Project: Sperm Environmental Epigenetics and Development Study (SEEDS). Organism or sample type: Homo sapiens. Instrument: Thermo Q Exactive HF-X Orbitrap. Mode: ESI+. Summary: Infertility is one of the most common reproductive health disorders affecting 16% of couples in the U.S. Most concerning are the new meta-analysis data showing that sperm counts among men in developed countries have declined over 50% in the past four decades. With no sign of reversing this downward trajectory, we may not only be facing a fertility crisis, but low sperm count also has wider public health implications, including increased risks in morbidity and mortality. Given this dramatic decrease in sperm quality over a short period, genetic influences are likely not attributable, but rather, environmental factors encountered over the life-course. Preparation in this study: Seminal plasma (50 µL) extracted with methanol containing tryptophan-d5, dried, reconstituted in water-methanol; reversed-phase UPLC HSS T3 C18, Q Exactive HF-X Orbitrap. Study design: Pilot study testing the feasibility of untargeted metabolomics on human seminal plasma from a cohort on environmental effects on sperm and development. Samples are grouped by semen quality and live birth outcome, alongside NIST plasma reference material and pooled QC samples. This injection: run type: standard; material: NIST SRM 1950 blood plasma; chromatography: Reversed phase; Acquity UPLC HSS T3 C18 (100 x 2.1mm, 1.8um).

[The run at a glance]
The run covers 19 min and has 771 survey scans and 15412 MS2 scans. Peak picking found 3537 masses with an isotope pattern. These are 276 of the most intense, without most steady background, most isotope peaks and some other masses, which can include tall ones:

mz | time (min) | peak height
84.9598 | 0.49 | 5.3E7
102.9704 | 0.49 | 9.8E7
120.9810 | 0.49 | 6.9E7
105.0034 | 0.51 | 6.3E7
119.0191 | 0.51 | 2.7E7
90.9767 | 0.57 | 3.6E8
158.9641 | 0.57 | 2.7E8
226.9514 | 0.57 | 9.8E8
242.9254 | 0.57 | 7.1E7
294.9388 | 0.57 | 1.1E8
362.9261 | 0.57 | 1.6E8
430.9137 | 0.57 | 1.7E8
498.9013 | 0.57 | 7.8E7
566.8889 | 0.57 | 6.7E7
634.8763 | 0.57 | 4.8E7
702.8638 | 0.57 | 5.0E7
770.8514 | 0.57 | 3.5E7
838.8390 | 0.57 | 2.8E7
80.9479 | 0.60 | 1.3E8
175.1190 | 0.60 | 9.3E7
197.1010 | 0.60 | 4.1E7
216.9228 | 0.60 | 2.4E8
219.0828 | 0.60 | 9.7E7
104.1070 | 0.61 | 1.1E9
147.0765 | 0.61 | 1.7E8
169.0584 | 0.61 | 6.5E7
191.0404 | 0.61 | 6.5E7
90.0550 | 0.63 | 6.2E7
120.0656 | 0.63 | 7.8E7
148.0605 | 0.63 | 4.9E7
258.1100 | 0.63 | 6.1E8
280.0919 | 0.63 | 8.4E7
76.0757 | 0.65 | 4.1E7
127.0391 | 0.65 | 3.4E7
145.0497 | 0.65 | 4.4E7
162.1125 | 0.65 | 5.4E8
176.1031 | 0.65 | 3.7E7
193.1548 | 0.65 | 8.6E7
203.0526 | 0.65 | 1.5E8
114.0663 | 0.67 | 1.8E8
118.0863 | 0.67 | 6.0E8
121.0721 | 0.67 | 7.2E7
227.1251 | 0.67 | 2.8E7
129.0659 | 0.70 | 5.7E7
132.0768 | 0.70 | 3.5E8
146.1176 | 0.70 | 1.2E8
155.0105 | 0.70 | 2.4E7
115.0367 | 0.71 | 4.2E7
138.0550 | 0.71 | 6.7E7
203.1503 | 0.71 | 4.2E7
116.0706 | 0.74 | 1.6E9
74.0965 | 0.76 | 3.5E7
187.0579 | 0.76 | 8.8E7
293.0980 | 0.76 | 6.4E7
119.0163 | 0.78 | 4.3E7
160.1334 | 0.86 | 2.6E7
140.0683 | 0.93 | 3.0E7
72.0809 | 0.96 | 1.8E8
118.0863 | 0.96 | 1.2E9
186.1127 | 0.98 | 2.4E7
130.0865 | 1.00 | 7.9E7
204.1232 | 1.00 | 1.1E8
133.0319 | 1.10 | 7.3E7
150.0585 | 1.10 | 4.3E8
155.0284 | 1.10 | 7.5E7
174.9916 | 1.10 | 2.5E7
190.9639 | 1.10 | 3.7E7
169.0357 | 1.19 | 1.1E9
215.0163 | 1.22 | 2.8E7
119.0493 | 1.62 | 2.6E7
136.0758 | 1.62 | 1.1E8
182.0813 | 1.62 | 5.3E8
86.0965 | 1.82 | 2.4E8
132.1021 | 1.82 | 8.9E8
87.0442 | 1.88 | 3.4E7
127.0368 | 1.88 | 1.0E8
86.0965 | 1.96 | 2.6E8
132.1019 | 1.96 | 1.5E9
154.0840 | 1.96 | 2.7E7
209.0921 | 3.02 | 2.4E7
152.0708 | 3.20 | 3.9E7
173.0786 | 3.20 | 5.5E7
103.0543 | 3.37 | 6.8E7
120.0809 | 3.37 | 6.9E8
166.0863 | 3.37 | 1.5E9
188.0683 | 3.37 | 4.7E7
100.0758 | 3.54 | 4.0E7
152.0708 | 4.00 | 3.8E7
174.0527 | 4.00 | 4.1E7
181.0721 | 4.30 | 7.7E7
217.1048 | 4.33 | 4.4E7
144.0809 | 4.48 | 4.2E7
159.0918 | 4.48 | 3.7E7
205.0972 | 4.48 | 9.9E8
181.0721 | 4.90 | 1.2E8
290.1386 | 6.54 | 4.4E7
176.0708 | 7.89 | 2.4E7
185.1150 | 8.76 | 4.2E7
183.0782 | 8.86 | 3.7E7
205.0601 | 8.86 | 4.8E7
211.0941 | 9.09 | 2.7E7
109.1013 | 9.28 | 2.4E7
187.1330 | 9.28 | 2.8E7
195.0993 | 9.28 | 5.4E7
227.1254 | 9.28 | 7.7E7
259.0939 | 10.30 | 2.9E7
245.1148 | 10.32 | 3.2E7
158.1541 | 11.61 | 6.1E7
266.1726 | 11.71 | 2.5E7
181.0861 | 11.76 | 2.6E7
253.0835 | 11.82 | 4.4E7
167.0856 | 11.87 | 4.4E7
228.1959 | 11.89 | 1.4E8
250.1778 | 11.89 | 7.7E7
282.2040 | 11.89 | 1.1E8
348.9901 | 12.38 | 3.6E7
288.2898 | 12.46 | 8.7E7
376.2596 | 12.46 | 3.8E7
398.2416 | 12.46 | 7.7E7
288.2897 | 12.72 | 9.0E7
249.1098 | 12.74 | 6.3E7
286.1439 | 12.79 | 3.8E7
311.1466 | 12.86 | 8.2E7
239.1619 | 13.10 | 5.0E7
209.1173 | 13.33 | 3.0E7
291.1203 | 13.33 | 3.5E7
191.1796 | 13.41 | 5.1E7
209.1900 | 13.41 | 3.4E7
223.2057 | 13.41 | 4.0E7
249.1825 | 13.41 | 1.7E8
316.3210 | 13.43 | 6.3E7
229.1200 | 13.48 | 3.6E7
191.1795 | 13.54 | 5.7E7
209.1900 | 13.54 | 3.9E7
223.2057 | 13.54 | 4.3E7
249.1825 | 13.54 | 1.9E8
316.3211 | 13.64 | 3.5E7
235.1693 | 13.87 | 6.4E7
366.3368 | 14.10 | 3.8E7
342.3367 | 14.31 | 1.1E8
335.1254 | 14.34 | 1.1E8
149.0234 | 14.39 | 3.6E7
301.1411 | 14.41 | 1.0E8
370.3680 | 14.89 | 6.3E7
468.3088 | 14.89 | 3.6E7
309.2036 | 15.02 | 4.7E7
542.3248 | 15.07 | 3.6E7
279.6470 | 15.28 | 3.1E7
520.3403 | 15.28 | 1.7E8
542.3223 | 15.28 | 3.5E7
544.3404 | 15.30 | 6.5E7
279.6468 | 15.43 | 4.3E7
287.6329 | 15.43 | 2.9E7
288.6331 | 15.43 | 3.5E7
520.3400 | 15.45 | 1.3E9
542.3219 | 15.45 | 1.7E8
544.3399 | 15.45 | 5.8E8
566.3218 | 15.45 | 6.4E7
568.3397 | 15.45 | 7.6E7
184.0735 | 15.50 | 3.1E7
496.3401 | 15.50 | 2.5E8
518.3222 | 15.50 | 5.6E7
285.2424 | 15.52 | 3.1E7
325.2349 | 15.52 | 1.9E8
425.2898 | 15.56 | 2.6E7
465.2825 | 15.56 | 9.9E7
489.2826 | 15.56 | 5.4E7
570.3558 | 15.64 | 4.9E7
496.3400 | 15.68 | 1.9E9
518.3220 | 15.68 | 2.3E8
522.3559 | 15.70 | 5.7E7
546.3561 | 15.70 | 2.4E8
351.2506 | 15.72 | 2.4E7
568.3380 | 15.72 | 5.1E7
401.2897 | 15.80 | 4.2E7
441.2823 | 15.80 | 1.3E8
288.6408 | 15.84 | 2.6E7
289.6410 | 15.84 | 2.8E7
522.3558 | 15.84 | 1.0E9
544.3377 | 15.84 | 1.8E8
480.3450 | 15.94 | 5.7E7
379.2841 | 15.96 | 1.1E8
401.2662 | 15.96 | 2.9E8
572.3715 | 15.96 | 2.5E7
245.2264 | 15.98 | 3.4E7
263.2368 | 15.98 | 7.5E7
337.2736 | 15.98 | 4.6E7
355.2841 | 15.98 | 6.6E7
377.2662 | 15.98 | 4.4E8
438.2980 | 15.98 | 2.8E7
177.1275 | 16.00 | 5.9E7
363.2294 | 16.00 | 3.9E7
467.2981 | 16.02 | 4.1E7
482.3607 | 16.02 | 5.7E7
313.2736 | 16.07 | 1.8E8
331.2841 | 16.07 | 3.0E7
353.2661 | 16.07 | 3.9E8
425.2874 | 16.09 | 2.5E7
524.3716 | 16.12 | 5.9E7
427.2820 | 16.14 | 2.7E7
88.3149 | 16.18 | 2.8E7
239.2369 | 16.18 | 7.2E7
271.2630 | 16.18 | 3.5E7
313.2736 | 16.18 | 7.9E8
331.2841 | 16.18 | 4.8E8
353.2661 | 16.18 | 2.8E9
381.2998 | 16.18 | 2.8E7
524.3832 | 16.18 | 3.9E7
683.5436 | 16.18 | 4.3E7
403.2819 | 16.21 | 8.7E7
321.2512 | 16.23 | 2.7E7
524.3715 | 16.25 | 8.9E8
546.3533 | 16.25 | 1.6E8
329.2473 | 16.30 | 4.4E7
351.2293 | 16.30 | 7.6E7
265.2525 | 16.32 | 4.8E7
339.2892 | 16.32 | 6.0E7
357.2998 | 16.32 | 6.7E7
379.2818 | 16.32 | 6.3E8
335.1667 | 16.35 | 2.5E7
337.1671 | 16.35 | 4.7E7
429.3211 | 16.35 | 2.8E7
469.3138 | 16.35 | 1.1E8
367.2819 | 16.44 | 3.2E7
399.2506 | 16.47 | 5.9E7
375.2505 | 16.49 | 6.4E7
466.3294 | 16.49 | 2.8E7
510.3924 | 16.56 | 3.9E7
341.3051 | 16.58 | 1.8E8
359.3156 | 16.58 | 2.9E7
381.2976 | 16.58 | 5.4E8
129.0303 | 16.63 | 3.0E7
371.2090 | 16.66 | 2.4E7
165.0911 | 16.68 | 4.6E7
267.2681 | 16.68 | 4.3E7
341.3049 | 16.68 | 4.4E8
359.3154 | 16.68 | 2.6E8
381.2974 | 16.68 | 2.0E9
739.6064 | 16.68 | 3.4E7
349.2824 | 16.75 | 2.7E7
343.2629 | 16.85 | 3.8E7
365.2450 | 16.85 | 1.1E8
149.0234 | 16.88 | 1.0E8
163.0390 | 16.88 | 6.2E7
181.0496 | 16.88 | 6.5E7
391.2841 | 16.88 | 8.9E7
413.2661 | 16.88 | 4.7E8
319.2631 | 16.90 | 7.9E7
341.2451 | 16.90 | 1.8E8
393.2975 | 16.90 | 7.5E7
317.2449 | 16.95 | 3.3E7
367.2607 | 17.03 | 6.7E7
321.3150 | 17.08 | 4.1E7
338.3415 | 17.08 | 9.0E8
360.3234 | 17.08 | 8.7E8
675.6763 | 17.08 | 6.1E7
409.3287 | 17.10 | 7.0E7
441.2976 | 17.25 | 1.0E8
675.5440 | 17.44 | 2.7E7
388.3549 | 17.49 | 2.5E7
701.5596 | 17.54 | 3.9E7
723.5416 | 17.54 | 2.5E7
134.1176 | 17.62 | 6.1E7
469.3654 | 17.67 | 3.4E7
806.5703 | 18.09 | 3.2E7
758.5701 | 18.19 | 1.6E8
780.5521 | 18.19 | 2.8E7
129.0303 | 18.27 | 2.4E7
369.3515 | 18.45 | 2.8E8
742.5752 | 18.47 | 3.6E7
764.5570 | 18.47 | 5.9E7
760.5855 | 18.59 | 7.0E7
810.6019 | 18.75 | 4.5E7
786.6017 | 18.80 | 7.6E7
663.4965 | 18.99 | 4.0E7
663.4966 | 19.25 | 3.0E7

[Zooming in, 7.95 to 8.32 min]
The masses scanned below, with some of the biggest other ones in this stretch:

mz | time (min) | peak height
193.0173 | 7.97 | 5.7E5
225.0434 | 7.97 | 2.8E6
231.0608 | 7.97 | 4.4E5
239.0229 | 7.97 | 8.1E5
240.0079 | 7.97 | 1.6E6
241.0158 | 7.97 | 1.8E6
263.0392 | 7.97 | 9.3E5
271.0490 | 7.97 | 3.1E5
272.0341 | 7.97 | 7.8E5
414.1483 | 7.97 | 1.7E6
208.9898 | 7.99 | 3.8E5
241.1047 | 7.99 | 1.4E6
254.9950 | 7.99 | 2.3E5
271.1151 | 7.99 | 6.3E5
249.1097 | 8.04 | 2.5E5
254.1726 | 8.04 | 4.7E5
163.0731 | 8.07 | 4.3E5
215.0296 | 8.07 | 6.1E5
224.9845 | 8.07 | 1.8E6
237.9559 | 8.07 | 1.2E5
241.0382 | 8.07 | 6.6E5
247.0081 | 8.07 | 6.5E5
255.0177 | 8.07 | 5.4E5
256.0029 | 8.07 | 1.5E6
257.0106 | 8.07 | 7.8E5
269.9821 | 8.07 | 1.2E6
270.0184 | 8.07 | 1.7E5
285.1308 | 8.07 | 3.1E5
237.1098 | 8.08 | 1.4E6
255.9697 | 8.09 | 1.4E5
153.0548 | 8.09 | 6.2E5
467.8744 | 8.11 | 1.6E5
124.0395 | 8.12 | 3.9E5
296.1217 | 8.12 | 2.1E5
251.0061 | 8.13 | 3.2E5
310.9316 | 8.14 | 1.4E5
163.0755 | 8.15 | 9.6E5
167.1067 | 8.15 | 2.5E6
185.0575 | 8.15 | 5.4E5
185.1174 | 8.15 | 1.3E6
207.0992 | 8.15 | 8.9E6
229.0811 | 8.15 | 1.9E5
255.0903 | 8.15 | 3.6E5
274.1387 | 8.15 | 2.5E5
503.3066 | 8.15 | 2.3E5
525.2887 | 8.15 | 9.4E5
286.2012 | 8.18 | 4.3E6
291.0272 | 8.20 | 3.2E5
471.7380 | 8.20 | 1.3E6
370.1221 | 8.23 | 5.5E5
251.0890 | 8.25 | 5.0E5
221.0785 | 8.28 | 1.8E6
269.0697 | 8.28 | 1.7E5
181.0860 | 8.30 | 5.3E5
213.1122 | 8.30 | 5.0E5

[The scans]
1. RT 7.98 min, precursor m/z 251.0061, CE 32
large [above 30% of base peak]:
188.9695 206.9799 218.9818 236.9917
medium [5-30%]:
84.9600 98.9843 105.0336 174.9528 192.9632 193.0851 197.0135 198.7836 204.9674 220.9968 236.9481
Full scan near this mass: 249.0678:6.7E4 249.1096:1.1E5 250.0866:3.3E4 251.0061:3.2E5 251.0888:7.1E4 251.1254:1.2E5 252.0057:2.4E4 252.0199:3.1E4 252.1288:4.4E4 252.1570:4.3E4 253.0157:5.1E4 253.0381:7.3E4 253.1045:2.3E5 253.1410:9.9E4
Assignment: Reads as inorganic or metal-containing ion.

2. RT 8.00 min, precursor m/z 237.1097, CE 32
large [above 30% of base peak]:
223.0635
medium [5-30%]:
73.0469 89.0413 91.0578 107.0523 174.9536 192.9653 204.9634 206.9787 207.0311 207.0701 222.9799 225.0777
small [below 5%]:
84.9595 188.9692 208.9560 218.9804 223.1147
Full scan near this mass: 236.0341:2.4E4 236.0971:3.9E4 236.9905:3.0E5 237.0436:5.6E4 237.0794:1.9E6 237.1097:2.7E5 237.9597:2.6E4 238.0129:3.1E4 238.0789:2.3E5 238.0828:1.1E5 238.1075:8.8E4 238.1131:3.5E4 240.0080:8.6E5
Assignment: Reads as siloxane background ion. The spectrum may be mixed.

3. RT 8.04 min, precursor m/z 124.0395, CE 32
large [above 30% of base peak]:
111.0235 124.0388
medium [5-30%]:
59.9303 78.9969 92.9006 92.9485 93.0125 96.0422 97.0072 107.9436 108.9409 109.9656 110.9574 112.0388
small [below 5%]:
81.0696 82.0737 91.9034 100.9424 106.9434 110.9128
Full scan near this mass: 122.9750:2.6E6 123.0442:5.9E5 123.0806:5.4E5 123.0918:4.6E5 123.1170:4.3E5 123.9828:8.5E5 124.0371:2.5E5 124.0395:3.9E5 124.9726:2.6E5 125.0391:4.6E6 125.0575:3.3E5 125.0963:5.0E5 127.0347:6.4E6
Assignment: Ion formula probably C6H6NO2+. This spectrum alone may not be enough to confirm it. Much of the strong signal is not assigned to this ion. The spectrum may be mixed.

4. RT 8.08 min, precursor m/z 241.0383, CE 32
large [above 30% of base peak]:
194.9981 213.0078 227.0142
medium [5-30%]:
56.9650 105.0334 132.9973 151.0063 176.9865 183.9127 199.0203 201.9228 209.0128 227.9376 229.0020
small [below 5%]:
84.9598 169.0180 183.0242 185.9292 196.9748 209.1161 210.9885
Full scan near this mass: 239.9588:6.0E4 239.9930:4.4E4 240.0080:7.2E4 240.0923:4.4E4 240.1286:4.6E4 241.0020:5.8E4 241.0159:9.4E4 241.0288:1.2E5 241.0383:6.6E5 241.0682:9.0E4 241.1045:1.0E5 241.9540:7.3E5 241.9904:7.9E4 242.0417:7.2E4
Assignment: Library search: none. No formula scored well. Losses from the precursor: C2H4 to 213.0078, CH4O to 209.0128.

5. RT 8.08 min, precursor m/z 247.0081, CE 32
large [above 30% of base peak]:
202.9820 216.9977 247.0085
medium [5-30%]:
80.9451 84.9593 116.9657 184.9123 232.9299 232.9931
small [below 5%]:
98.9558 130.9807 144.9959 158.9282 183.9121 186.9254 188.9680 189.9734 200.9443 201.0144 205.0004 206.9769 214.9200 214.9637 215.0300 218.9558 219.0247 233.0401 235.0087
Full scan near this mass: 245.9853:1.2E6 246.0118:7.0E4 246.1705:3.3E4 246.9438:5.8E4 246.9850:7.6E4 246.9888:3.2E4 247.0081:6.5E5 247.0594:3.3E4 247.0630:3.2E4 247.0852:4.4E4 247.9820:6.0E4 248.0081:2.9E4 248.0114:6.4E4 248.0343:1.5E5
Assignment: Reads as inorganic or metal-containing ion.

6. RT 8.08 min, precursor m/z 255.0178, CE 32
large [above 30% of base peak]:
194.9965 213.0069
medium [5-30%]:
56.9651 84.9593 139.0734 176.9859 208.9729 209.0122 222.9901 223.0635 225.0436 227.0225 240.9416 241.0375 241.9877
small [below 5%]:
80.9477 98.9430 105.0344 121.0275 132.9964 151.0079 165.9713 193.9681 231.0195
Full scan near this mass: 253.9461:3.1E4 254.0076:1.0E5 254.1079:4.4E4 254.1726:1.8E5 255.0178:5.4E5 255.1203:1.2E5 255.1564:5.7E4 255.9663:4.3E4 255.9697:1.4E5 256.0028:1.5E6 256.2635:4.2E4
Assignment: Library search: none. No formula scored well. Losses from the precursor: CO to 227.0225, C2H2O to 213.0069, C2H4O2 to 194.9965.

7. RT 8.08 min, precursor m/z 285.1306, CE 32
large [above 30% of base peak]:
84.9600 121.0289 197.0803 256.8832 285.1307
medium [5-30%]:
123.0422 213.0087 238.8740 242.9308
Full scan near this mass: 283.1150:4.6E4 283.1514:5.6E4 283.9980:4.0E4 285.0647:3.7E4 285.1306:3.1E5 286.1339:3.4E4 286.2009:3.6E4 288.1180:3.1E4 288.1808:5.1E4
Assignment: Ion formula probably C12H22NaO6+. A better scan would help confirm this.

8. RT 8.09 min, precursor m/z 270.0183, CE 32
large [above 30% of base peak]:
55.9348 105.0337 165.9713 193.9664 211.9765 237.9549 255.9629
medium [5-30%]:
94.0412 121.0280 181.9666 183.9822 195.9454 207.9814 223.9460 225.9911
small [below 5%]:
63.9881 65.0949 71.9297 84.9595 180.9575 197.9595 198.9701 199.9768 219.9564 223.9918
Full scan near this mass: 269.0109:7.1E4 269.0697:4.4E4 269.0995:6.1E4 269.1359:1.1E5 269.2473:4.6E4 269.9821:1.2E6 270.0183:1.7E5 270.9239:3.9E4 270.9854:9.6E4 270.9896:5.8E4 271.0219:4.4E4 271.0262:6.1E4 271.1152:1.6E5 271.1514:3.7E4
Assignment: Reads as inorganic or metal-containing ion. The spectrum may be mixed.

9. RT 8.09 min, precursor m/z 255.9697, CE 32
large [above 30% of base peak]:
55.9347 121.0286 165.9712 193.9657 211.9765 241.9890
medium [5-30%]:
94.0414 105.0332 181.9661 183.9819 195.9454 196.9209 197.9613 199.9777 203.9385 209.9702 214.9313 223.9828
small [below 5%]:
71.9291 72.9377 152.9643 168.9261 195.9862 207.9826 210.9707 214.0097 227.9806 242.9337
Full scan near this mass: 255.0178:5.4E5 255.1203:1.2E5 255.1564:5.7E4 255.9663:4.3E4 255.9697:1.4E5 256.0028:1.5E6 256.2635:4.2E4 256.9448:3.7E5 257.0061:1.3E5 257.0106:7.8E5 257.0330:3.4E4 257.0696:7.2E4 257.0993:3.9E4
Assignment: Reads as inorganic or metal-containing ion. The spectrum may be mixed.

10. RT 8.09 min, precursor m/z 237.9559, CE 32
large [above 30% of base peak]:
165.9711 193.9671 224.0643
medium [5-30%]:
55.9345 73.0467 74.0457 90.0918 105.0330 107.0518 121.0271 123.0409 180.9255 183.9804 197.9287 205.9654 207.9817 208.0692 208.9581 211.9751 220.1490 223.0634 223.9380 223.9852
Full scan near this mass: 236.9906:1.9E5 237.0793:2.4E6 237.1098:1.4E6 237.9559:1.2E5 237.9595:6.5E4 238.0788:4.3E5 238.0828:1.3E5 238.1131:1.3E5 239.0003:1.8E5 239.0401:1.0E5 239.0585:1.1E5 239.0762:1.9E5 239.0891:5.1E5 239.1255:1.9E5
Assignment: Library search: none. No formula scored well. Losses from the precursor: CO2 to 193.9671. The spectrum may be mixed.

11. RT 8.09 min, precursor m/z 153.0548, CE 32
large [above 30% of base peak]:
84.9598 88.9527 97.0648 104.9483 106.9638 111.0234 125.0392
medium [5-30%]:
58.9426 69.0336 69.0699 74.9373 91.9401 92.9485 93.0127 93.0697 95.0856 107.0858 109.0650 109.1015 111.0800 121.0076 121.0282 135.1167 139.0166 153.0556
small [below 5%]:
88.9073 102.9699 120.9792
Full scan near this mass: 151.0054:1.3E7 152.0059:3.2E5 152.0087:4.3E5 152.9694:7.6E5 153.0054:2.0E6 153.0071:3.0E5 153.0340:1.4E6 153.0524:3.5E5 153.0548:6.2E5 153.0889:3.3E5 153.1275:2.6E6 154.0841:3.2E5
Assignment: Ion formula probably C8H9O3+. This spectrum alone may not be enough to confirm it. Much of the strong signal is not assigned to this ion. The spectrum may be mixed.

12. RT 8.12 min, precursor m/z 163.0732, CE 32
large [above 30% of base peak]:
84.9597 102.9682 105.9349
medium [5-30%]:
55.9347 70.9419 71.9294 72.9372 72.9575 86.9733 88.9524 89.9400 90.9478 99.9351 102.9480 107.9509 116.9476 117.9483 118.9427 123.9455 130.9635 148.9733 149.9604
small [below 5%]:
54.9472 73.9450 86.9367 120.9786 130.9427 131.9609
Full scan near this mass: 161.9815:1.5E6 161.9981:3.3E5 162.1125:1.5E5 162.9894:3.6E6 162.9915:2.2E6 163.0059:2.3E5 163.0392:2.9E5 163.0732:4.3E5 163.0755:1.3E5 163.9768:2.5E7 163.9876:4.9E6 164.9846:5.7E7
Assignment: Reads as inorganic or metal-containing ion. The spectrum may be mixed.

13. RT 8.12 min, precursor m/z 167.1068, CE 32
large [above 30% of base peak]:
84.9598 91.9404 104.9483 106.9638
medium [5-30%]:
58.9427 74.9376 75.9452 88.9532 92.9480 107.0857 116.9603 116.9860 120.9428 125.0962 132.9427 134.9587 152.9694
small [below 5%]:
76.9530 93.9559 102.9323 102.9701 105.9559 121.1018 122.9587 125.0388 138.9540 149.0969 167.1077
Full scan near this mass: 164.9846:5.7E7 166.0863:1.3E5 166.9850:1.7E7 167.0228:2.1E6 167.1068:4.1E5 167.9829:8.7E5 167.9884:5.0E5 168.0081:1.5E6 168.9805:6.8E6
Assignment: Reads as inorganic or metal-containing ion. The spectrum may be mixed.

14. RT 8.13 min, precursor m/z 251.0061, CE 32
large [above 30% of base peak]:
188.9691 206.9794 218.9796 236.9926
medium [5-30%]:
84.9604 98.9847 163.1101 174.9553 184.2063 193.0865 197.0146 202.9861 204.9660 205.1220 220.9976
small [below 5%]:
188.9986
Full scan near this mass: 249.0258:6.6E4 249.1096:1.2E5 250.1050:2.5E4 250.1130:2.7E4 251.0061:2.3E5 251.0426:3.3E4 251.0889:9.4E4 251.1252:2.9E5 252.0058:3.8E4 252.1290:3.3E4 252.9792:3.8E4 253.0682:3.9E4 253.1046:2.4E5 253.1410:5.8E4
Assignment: Reads as inorganic or metal-containing ion. The spectrum may be mixed.

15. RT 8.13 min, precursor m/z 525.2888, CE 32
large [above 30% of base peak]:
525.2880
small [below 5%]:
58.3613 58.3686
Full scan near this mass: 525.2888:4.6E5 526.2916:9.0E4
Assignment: Composition C22H46NaO12+; not identified further. This ion alone may not settle the call.

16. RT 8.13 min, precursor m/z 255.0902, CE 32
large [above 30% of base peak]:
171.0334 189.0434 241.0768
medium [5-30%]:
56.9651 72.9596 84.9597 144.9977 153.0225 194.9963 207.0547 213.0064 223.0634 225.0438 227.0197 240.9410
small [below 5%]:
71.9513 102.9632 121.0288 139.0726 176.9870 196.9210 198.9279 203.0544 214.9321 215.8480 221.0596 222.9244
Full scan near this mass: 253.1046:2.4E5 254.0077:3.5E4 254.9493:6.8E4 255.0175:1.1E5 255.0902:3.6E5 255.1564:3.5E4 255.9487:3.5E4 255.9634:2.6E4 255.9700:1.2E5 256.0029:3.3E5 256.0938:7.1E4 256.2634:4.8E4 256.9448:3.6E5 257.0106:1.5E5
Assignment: Reads as metal adduct ion.

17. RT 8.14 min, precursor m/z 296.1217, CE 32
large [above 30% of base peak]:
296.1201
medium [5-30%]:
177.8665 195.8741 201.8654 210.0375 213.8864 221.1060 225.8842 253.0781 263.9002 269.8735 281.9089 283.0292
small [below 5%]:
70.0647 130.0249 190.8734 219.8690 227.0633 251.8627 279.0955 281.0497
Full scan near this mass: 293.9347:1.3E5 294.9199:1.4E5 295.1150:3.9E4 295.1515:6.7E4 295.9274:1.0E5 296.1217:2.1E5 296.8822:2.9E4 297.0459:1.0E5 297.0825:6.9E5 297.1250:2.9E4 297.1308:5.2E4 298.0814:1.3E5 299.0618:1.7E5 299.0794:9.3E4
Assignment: c1ccc2c(c1)N=C(N1CCNCC1)c1ccccc1S2 or a close isomer (C17H17N3S, [M+H]+).

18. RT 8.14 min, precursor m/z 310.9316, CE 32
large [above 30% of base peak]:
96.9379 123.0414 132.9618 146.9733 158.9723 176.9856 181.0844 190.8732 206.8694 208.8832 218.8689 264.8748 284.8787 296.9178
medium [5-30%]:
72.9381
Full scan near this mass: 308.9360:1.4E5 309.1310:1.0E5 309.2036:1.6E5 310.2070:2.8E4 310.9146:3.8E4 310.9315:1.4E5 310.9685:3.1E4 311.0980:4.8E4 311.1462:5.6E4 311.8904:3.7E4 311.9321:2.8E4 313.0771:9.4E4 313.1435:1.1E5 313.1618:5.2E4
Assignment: Reads as inorganic or metal-containing ion. The spectrum may be mixed.

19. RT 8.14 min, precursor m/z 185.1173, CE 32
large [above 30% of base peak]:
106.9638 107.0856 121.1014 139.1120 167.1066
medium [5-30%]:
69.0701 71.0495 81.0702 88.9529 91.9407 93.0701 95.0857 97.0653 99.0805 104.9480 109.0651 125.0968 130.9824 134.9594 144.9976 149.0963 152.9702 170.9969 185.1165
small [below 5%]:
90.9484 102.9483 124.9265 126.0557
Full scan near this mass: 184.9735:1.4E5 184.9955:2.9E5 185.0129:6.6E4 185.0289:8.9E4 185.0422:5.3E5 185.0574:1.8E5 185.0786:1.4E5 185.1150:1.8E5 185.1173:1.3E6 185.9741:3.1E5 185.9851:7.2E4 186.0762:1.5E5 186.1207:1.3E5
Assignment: C10H17O3+; most likely C10H16O3 as [M+H]+. No structure assigned.
Peak assignments: 185.1165 C10H17O3+ (precursor) | 167.1066 C10H15O2+ | 149.0963 C10H13O+ | 139.1120 C9H15O+ | 125.0968 C8H13O+ | 121.1014 C9H13+ | 109.0651 C7H9O+ | 107.0856 C8H11+ | 99.0805 C6H11O+ | 97.0653 C6H9O+ | 95.0857 C7H11+ | 93.0701 C7H9+ | 81.0702 C6H9+ | 71.0495 C4H7O+ | 69.0701 C5H9+

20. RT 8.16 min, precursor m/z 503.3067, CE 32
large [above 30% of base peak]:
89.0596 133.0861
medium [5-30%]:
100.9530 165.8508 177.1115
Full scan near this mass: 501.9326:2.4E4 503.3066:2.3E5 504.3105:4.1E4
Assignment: Tentatively undecaethylene glycol, OCCOCCOCCOCCOCCOCCOCCOCCOCCOCCOCCO (C22H46O12, [M+H]+). Likely class: Organooxygen compounds.
Peak assignments: 177.1115 C8H17O4+ | 133.0861 C6H13O3+ | 89.0596 C4H9O2+
Structure candidates for C22H46O12 [M+H]+, most likely first: undecaethylene glycol, OCCOCCOCCOCCOCCOCCOCCOCCOCCOCCOCCO 0.60 | other 0.40

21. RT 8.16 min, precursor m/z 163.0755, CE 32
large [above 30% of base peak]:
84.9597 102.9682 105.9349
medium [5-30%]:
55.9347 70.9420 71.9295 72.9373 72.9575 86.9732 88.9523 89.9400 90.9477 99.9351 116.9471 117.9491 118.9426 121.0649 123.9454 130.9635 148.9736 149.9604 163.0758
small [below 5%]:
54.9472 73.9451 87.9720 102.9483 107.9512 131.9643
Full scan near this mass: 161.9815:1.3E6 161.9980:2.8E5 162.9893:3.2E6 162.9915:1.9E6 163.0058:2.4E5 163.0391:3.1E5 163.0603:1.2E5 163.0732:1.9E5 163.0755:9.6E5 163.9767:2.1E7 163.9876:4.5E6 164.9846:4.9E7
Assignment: Reads as inorganic or metal-containing ion. The spectrum may be mixed.

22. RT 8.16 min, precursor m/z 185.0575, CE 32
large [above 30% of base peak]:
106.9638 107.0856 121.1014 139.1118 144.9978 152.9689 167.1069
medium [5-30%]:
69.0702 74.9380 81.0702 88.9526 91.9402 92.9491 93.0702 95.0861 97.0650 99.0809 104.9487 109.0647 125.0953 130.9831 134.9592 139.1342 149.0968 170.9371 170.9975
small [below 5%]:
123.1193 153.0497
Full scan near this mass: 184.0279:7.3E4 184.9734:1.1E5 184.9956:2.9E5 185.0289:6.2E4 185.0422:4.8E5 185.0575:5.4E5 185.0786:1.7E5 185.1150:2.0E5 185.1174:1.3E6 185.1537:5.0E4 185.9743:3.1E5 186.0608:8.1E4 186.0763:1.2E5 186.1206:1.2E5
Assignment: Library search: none. No formula scored well. Small ions: 109.0647 C7H9O+, 97.0650 C6H9O+, 93.0702 C7H9+, 81.0702 C6H9+. The spectrum may be mixed.

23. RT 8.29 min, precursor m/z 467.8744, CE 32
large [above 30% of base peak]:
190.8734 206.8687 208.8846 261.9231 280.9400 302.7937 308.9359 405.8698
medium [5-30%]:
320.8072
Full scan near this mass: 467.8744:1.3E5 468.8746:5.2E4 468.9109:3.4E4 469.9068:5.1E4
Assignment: Reads as inorganic or metal-containing ion.

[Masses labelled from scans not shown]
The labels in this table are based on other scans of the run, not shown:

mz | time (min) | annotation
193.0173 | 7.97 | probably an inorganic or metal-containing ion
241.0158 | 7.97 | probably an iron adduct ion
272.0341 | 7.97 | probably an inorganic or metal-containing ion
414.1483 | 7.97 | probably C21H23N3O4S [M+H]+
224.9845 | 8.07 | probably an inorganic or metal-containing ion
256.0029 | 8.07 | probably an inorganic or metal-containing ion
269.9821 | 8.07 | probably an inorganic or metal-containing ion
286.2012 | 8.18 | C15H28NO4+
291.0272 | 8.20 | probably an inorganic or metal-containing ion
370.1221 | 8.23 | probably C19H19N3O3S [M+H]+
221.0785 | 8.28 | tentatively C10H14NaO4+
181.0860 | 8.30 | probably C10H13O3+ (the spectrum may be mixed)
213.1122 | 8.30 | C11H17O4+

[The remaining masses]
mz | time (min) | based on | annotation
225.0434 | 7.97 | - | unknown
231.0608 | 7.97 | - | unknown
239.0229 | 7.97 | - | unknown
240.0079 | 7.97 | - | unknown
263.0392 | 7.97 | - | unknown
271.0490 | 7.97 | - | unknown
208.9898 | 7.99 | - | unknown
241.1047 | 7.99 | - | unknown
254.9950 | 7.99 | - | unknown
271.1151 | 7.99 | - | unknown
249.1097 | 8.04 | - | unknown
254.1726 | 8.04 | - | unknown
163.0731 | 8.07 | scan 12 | probably an inorganic or metal-containing ion
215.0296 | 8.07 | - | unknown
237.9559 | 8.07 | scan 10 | unknown
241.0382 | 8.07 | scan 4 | unknown
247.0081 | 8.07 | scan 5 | probably an inorganic or metal-containing ion
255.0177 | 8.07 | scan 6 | unknown
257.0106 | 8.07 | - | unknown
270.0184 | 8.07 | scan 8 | probably an inorganic or metal-containing ion
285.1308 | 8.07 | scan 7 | tentatively C12H22NaO6+
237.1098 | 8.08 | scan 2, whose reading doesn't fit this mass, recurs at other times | unknown (perhaps background, or a peak's tail)
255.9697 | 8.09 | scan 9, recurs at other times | probably an inorganic or metal-containing ion (perhaps background, or a peak's tail)
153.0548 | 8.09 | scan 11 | tentatively C8H9O3+ (the spectrum may be mixed)
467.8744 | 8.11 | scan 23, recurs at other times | probably an inorganic or metal-containing ion (perhaps background, or a peak's tail)
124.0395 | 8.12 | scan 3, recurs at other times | tentatively C6H6NO2+ (the spectrum may be mixed) (perhaps background, or a peak's tail)
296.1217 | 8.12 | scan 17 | likely c1ccc2c(c1)N=C(N1CCNCC1)c1ccccc1S2 or an isomer, C17H17N3S [M+H]+
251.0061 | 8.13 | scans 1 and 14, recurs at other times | probably an inorganic or metal-containing ion (perhaps background, or a peak's tail)
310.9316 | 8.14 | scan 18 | probably an inorganic or metal-containing ion
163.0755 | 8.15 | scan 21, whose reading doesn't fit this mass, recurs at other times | unknown (perhaps background, or a peak's tail)
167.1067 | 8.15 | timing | probably [M+H-H2O]+ of the molecule that gives 185.1174 (C10H16O3)
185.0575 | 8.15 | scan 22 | unknown
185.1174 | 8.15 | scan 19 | probably C10H16O3 [M+H]+
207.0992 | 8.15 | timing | probably [M+Na]+ of the molecule that gives 185.1174 (C10H16O3)
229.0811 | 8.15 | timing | probably [M+2Na-H]+ of the molecule that gives 185.1174 (C10H16O3)
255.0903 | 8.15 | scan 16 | probably a metal adduct ion
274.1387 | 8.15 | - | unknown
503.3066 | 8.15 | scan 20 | tentatively undecaethylene glycol, C22H46O12 [M+H]+, usually a lab contaminant
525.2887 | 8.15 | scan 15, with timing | probably [M+Na]+ of the molecule that gives 503.3066 (tentatively undecaethylene glycol), usually a lab contaminant
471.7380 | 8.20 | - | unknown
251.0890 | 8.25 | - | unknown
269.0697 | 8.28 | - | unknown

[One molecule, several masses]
- At 8.15 min, 2 masses probably come from one molecule, tentatively undecaethylene glycol (C22H46O12), usually a lab contaminant: 503.3066 [M+H]+ and 525.2887 [M+Na]+.
- At 8.15 min, 4 masses probably come from one molecule, C10H16O3: 185.1174 [M+H]+, 207.0992 [M+Na]+, 167.1067 [M+H-H2O]+ and 229.0811 [M+2Na-H]+.